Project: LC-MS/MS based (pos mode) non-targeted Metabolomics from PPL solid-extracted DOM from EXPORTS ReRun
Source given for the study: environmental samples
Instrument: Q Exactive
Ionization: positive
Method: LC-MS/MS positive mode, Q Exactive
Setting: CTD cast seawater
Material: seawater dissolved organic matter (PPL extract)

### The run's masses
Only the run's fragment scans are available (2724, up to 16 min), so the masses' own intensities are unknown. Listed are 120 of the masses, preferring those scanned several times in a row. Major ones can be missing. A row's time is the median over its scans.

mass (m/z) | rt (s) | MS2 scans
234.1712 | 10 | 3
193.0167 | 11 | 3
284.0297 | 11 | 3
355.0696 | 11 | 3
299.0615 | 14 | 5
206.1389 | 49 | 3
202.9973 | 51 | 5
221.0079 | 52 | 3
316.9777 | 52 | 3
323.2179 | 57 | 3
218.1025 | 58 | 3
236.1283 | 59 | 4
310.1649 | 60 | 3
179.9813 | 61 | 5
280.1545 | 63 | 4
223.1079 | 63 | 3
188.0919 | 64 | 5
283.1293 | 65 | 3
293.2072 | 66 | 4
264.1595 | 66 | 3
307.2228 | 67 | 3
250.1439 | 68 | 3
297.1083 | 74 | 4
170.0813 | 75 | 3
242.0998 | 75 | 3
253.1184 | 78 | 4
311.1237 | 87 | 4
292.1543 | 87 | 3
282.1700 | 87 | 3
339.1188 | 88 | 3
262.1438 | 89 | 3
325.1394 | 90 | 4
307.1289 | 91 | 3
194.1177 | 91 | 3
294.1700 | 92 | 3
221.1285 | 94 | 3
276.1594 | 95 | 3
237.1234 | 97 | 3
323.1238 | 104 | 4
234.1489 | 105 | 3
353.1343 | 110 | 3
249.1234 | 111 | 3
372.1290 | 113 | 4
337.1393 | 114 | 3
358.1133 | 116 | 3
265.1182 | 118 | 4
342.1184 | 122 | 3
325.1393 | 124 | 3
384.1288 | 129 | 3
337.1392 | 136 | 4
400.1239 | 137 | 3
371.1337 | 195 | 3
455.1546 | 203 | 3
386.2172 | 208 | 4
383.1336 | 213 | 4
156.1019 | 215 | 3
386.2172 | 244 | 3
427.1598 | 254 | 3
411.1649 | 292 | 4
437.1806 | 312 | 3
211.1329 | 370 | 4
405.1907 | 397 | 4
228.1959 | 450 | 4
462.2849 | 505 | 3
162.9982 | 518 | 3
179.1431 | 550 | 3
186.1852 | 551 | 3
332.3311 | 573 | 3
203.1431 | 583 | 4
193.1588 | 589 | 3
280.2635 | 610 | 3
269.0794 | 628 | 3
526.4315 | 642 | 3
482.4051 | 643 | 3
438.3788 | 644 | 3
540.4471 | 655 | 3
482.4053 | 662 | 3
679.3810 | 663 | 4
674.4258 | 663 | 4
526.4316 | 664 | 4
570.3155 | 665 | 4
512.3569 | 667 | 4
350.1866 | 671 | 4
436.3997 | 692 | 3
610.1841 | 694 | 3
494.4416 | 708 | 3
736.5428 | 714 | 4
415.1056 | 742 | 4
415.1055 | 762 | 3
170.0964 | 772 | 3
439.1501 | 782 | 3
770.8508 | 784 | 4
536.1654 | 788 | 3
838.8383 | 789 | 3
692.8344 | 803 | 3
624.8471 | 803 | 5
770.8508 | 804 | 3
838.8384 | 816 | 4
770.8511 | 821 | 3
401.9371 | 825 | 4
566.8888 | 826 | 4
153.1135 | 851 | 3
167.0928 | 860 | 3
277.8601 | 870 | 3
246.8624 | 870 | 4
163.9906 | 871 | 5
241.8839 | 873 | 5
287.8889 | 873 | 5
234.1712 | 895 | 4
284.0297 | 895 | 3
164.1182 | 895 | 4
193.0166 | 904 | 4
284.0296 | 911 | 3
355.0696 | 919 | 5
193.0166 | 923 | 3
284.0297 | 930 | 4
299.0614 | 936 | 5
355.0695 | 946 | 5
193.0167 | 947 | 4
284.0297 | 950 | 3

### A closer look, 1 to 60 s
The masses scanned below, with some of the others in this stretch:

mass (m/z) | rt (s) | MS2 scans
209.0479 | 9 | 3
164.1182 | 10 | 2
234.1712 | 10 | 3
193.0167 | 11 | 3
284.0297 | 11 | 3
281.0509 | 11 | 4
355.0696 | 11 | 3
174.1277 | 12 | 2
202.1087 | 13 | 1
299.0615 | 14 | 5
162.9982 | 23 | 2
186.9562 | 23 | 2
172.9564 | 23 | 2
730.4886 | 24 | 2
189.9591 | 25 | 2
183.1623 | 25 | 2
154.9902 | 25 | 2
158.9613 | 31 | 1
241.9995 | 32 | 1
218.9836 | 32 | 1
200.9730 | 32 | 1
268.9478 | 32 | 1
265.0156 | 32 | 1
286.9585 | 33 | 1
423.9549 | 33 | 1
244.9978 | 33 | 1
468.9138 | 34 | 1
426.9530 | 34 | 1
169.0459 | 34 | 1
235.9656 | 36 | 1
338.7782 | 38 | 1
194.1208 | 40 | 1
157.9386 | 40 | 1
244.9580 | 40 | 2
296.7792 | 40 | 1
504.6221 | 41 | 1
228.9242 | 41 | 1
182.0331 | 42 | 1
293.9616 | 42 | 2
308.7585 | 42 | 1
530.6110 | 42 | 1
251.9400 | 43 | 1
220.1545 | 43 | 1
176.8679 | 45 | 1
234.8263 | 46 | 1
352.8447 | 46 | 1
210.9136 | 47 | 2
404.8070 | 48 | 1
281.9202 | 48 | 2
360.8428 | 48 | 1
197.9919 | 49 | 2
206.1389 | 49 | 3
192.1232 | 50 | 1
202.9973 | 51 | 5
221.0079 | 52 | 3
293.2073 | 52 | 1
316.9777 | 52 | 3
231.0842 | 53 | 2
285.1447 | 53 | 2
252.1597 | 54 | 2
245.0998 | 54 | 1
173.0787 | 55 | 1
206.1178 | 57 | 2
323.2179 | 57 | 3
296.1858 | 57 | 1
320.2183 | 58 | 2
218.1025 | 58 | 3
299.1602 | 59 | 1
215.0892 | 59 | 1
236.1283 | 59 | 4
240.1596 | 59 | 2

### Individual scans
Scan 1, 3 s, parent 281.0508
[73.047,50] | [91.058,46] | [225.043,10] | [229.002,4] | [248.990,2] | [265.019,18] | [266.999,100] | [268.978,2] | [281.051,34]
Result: Reads as siloxane background ion.

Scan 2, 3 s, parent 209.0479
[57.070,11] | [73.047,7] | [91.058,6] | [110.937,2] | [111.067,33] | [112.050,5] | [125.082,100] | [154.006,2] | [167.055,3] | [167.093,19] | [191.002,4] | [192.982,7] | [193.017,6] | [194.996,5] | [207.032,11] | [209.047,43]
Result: Reads as siloxane background ion. A better scan would help confirm this.

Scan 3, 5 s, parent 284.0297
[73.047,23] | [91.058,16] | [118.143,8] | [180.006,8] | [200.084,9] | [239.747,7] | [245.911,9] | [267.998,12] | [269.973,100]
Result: Reads as inorganic or metal-containing ion. A better scan would help confirm this.

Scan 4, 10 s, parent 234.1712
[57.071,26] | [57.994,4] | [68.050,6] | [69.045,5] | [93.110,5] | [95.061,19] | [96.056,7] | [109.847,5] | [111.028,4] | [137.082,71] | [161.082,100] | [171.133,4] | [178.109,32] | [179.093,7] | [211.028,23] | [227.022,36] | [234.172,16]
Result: Ion C12H20N5+, likely [M+H]+ of C12H19N5; structure open.
Fragment ions:
  57.071 C4H9+
  68.050 C4H6N+
  69.045 C3H5N2+
  95.061 C5H7N2+
  96.056 C4H6N3+
  137.082 C6H9N4+
  161.082 C8H9N4+
  178.109 C8H12N5+
  234.172 C12H20N5+ precursor

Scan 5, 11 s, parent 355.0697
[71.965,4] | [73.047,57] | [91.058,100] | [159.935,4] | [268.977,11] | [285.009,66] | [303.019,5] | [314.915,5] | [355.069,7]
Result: Reads as siloxane background ion.

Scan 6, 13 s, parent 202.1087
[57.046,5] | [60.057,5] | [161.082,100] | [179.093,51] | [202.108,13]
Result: Best ion formula, uncertain: C10H12N5+.
Fragment ions:
  161.082 C8H9N4+
  202.108 C10H12N5+ precursor

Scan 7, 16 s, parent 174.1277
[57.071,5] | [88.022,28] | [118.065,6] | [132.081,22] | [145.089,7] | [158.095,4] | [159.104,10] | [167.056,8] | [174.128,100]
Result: Ion formula C12H16N+; adduct and structure open. A better scan would help confirm this.
Fragment ions:
  57.071 C4H9+
  118.065 C8H8N+
  132.081 C9H10N+
  145.089 C10H11N+•
  159.104 C11H13N+•
  174.128 C12H16N+ precursor
Ranked candidates for C12H15N [M+H]+:
  2,2,4-Trimethyl-1,2-dihydroquinoline, CC1=CC(C)(C)Nc2ccccc21 (0.34)
  none of these (0.66)

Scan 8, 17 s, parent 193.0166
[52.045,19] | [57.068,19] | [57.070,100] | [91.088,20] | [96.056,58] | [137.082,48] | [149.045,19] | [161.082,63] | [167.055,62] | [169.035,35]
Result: Reads as siloxane background ion. A better scan would help confirm this.

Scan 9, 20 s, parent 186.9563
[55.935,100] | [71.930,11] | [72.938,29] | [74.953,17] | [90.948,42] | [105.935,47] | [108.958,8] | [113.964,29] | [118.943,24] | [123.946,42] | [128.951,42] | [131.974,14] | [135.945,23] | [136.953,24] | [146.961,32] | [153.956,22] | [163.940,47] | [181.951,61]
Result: Reads as inorganic or metal-containing ion.

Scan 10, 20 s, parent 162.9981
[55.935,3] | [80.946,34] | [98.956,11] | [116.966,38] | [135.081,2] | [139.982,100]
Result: Reads as inorganic or metal-containing ion.

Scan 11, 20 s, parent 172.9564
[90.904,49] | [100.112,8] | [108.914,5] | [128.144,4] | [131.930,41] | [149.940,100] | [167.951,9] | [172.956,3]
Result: Reads as inorganic or metal-containing ion.

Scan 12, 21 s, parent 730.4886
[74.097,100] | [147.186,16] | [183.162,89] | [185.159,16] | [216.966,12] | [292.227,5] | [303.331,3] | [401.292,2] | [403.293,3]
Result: Candidate ion formulas, none certain: C42H68NO9+, score 0.57. Top candidate: [M+H]+ of C42H67NO9. Under C42H68NO9+: fragments: 292.227 C18H30NO2+, 74.097 C4H12N+. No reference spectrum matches.

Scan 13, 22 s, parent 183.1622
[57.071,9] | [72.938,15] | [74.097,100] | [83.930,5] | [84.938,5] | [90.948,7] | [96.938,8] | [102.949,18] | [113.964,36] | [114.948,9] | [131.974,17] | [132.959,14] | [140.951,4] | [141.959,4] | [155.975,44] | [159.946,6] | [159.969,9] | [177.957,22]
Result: By mass alone: 74.097 C4H12N+. No formula scored well. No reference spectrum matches.

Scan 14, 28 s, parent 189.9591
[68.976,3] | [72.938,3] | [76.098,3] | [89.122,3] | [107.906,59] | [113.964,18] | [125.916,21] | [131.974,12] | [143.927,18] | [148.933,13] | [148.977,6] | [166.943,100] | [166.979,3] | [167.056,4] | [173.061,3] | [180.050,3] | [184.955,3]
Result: Reads as inorganic or metal-containing ion.

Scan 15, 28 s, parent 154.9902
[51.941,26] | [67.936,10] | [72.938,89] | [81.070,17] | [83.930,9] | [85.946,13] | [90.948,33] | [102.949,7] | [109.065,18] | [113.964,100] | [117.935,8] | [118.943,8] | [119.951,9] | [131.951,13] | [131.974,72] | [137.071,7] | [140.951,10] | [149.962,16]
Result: Reads as inorganic or metal-containing ion.

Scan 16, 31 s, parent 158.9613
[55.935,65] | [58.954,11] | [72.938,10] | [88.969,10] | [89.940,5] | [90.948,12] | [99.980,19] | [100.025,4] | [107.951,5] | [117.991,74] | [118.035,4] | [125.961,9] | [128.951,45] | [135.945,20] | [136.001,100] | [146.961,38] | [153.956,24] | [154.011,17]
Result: Reads as salt cluster ion.

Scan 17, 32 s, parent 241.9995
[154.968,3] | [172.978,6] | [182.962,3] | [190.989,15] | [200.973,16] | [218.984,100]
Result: Reads as inorganic or metal-containing ion.

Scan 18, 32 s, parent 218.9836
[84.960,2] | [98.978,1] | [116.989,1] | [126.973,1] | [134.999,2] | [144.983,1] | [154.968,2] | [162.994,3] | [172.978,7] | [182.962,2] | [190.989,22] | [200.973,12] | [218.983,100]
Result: Best ion formula, uncertain: C7H4N2NaO3S+. The call may need more than this one scan.
Fragment ions:
  134.999 C4H4N2NaS+
  162.994 C5H4N2NaOS+
  190.989 C6H4N2NaO2S+
  218.983 C7H4N2NaO3S+ precursor

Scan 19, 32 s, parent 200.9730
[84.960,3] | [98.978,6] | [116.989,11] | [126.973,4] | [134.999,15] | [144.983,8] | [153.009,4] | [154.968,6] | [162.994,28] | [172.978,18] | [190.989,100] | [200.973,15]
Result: Probably not a sample metabolite as such: calcium adduct ion, CaC8H3NO3+.

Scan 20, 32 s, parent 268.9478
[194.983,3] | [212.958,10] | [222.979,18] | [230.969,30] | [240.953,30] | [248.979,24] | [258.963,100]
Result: Reads as inorganic or metal-containing ion.

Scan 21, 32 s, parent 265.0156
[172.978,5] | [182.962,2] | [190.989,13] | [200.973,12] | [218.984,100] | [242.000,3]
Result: Reads as metal adduct ion.

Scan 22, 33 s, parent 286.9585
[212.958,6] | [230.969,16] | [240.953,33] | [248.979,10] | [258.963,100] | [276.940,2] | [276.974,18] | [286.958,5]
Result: Reads as inorganic or metal-containing ion.

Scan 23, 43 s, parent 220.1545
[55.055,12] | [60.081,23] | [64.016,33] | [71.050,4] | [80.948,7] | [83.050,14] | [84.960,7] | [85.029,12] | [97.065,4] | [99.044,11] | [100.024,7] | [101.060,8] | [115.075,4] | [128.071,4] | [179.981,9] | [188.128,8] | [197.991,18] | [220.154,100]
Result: Ion formula C10H22NO4+; adduct and structure open.
Fragment ions:
  55.055 C4H7+
  60.081 C3H10N+
  71.050 C4H7O+
  83.050 C5H7O+
  85.029 C4H5O2+
  97.065 C6H9O+
  99.044 C5H7O2+
  101.060 C5H9O2+
  115.075 C6H11O2+
  188.128 C9H18NO3+
  220.154 C10H22NO4+ precursor
Ranked candidates for C10H22NO4 [M]+:
  COC1OC(C)C(O)C([N+](C)(C)C)C1O (0.28)
  COC1OC(C)C(O)C(O)C1[N+](C)(C)C (in silico) (0.04)
  none of these (0.68)

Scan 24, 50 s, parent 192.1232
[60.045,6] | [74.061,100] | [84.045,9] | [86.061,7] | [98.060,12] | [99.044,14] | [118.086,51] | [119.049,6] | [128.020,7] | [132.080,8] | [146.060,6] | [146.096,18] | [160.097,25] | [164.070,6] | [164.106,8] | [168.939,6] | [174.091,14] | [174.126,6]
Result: Ion formula C8H18NO4+; adduct and structure open.
Fragment ions:
  60.045 C2H6NO+
  74.061 C3H8NO+
  84.045 C4H6NO+
  86.061 C4H8NO+
  98.060 C5H8NO+
  99.044 C5H7O2+
  118.086 C5H12NO2+
  160.097 C7H14NO3+
Ranked candidates for C8H17NO4 [M+H]+:
  5-amino-4,6-dimethoxy-2-methyloxan-3-ol, COC1OC(C)C(O)C(OC)C1N (0.09)
  4-amino-2-methoxy-4,6-dimethyloxane-3,5-diol, COC1OC(C)C(O)C(C)(N)C1O (in silico) (0.07)
  5-amino-2,3-dimethoxy-6-methyloxan-4-ol, COC1OC(C)C(N)C(O)C1OC (0.06)
  2-methoxy-6-methyl-4-(methylamino)oxane-3,5-diol, CNC1C(O)C(C)OC(OC)C1O (in silico) (0.03)
  none of these (0.75)

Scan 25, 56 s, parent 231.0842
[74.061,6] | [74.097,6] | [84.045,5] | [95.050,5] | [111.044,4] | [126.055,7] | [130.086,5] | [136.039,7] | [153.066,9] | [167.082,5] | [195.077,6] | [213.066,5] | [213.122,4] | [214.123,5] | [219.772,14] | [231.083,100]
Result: Best ion formula, uncertain: C8H16NaO6+. The call may need more than this one scan.

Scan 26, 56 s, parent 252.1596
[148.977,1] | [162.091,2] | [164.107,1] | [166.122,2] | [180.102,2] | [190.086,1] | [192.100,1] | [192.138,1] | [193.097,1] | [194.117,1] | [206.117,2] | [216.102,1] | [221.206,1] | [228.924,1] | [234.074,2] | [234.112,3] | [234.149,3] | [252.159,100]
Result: Ion C14H22NO3+, likely [M+H]+ of C14H21NO3; structure open.

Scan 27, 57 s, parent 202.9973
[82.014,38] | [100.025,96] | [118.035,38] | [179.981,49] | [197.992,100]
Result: Probably not a sample metabolite as such: magnesium adduct ion, MgC4H7N2O4S+.

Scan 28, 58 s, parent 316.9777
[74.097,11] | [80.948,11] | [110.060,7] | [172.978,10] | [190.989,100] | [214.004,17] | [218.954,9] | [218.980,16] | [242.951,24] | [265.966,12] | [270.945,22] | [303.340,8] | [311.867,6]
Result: Reads as inorganic or metal-containing ion.

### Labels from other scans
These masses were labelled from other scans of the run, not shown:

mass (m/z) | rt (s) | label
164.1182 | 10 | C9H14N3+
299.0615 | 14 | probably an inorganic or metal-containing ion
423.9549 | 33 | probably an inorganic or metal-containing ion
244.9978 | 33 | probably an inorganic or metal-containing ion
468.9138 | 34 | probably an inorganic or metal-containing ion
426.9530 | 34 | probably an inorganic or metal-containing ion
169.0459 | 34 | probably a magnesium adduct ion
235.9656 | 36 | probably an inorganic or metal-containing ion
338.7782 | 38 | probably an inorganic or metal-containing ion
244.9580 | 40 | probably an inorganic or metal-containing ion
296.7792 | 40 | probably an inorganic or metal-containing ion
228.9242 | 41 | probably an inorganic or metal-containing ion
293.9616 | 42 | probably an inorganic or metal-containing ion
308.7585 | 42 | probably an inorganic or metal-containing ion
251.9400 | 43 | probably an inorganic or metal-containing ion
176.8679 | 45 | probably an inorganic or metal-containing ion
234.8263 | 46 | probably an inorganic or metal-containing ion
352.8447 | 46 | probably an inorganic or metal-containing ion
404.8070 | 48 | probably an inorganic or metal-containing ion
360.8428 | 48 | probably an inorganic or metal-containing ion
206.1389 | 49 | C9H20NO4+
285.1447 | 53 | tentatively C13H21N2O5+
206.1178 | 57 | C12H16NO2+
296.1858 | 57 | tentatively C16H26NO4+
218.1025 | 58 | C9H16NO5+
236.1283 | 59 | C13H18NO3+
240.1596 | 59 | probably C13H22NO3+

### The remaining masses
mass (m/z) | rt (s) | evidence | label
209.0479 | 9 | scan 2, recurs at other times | probably a siloxane background ion (perhaps background, or a peak's tail)
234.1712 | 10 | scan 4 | probably C12H19N5 [M+H]+
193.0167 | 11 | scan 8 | probably a siloxane background ion
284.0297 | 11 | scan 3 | probably an inorganic or metal-containing ion
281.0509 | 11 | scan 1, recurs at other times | probably a siloxane background ion (perhaps background, or a peak's tail)
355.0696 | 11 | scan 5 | probably a siloxane background ion
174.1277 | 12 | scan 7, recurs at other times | probably C12H16N+ (perhaps background, or a peak's tail)
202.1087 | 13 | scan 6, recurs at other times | tentatively C10H12N5+ (perhaps background, or a peak's tail)
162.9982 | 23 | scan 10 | probably an inorganic or metal-containing ion
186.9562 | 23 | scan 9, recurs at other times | probably an inorganic or metal-containing ion (perhaps background, or a peak's tail)
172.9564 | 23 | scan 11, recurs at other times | probably an inorganic or metal-containing ion (perhaps background, or a peak's tail)
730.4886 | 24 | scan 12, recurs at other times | unassigned (perhaps background, or a peak's tail)
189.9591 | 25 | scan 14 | probably an inorganic or metal-containing ion
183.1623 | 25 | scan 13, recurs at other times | unassigned (perhaps background, or a peak's tail)
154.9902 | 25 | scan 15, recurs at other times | probably an inorganic or metal-containing ion (perhaps background, or a peak's tail)
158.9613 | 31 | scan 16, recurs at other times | probably a salt cluster ion (perhaps background, or a peak's tail)
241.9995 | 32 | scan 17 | probably an inorganic or metal-containing ion
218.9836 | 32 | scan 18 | tentatively C7H4N2NaO3S+
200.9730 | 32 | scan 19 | probably a calcium adduct ion
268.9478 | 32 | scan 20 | probably an inorganic or metal-containing ion
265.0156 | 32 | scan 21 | probably a metal adduct ion
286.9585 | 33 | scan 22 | probably an inorganic or metal-containing ion
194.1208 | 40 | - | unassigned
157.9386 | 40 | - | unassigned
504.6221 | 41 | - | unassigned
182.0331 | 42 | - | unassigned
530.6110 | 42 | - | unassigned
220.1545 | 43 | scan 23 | C10H22NO4+
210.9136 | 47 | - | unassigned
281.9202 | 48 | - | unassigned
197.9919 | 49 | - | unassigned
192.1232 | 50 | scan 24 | C8H18NO4+
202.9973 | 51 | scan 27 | probably a magnesium adduct ion
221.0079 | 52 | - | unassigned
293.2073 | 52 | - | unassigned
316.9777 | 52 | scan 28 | probably an inorganic or metal-containing ion
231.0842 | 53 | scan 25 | tentatively C8H16NaO6+
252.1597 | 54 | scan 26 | probably C14H21NO3 [M+H]+
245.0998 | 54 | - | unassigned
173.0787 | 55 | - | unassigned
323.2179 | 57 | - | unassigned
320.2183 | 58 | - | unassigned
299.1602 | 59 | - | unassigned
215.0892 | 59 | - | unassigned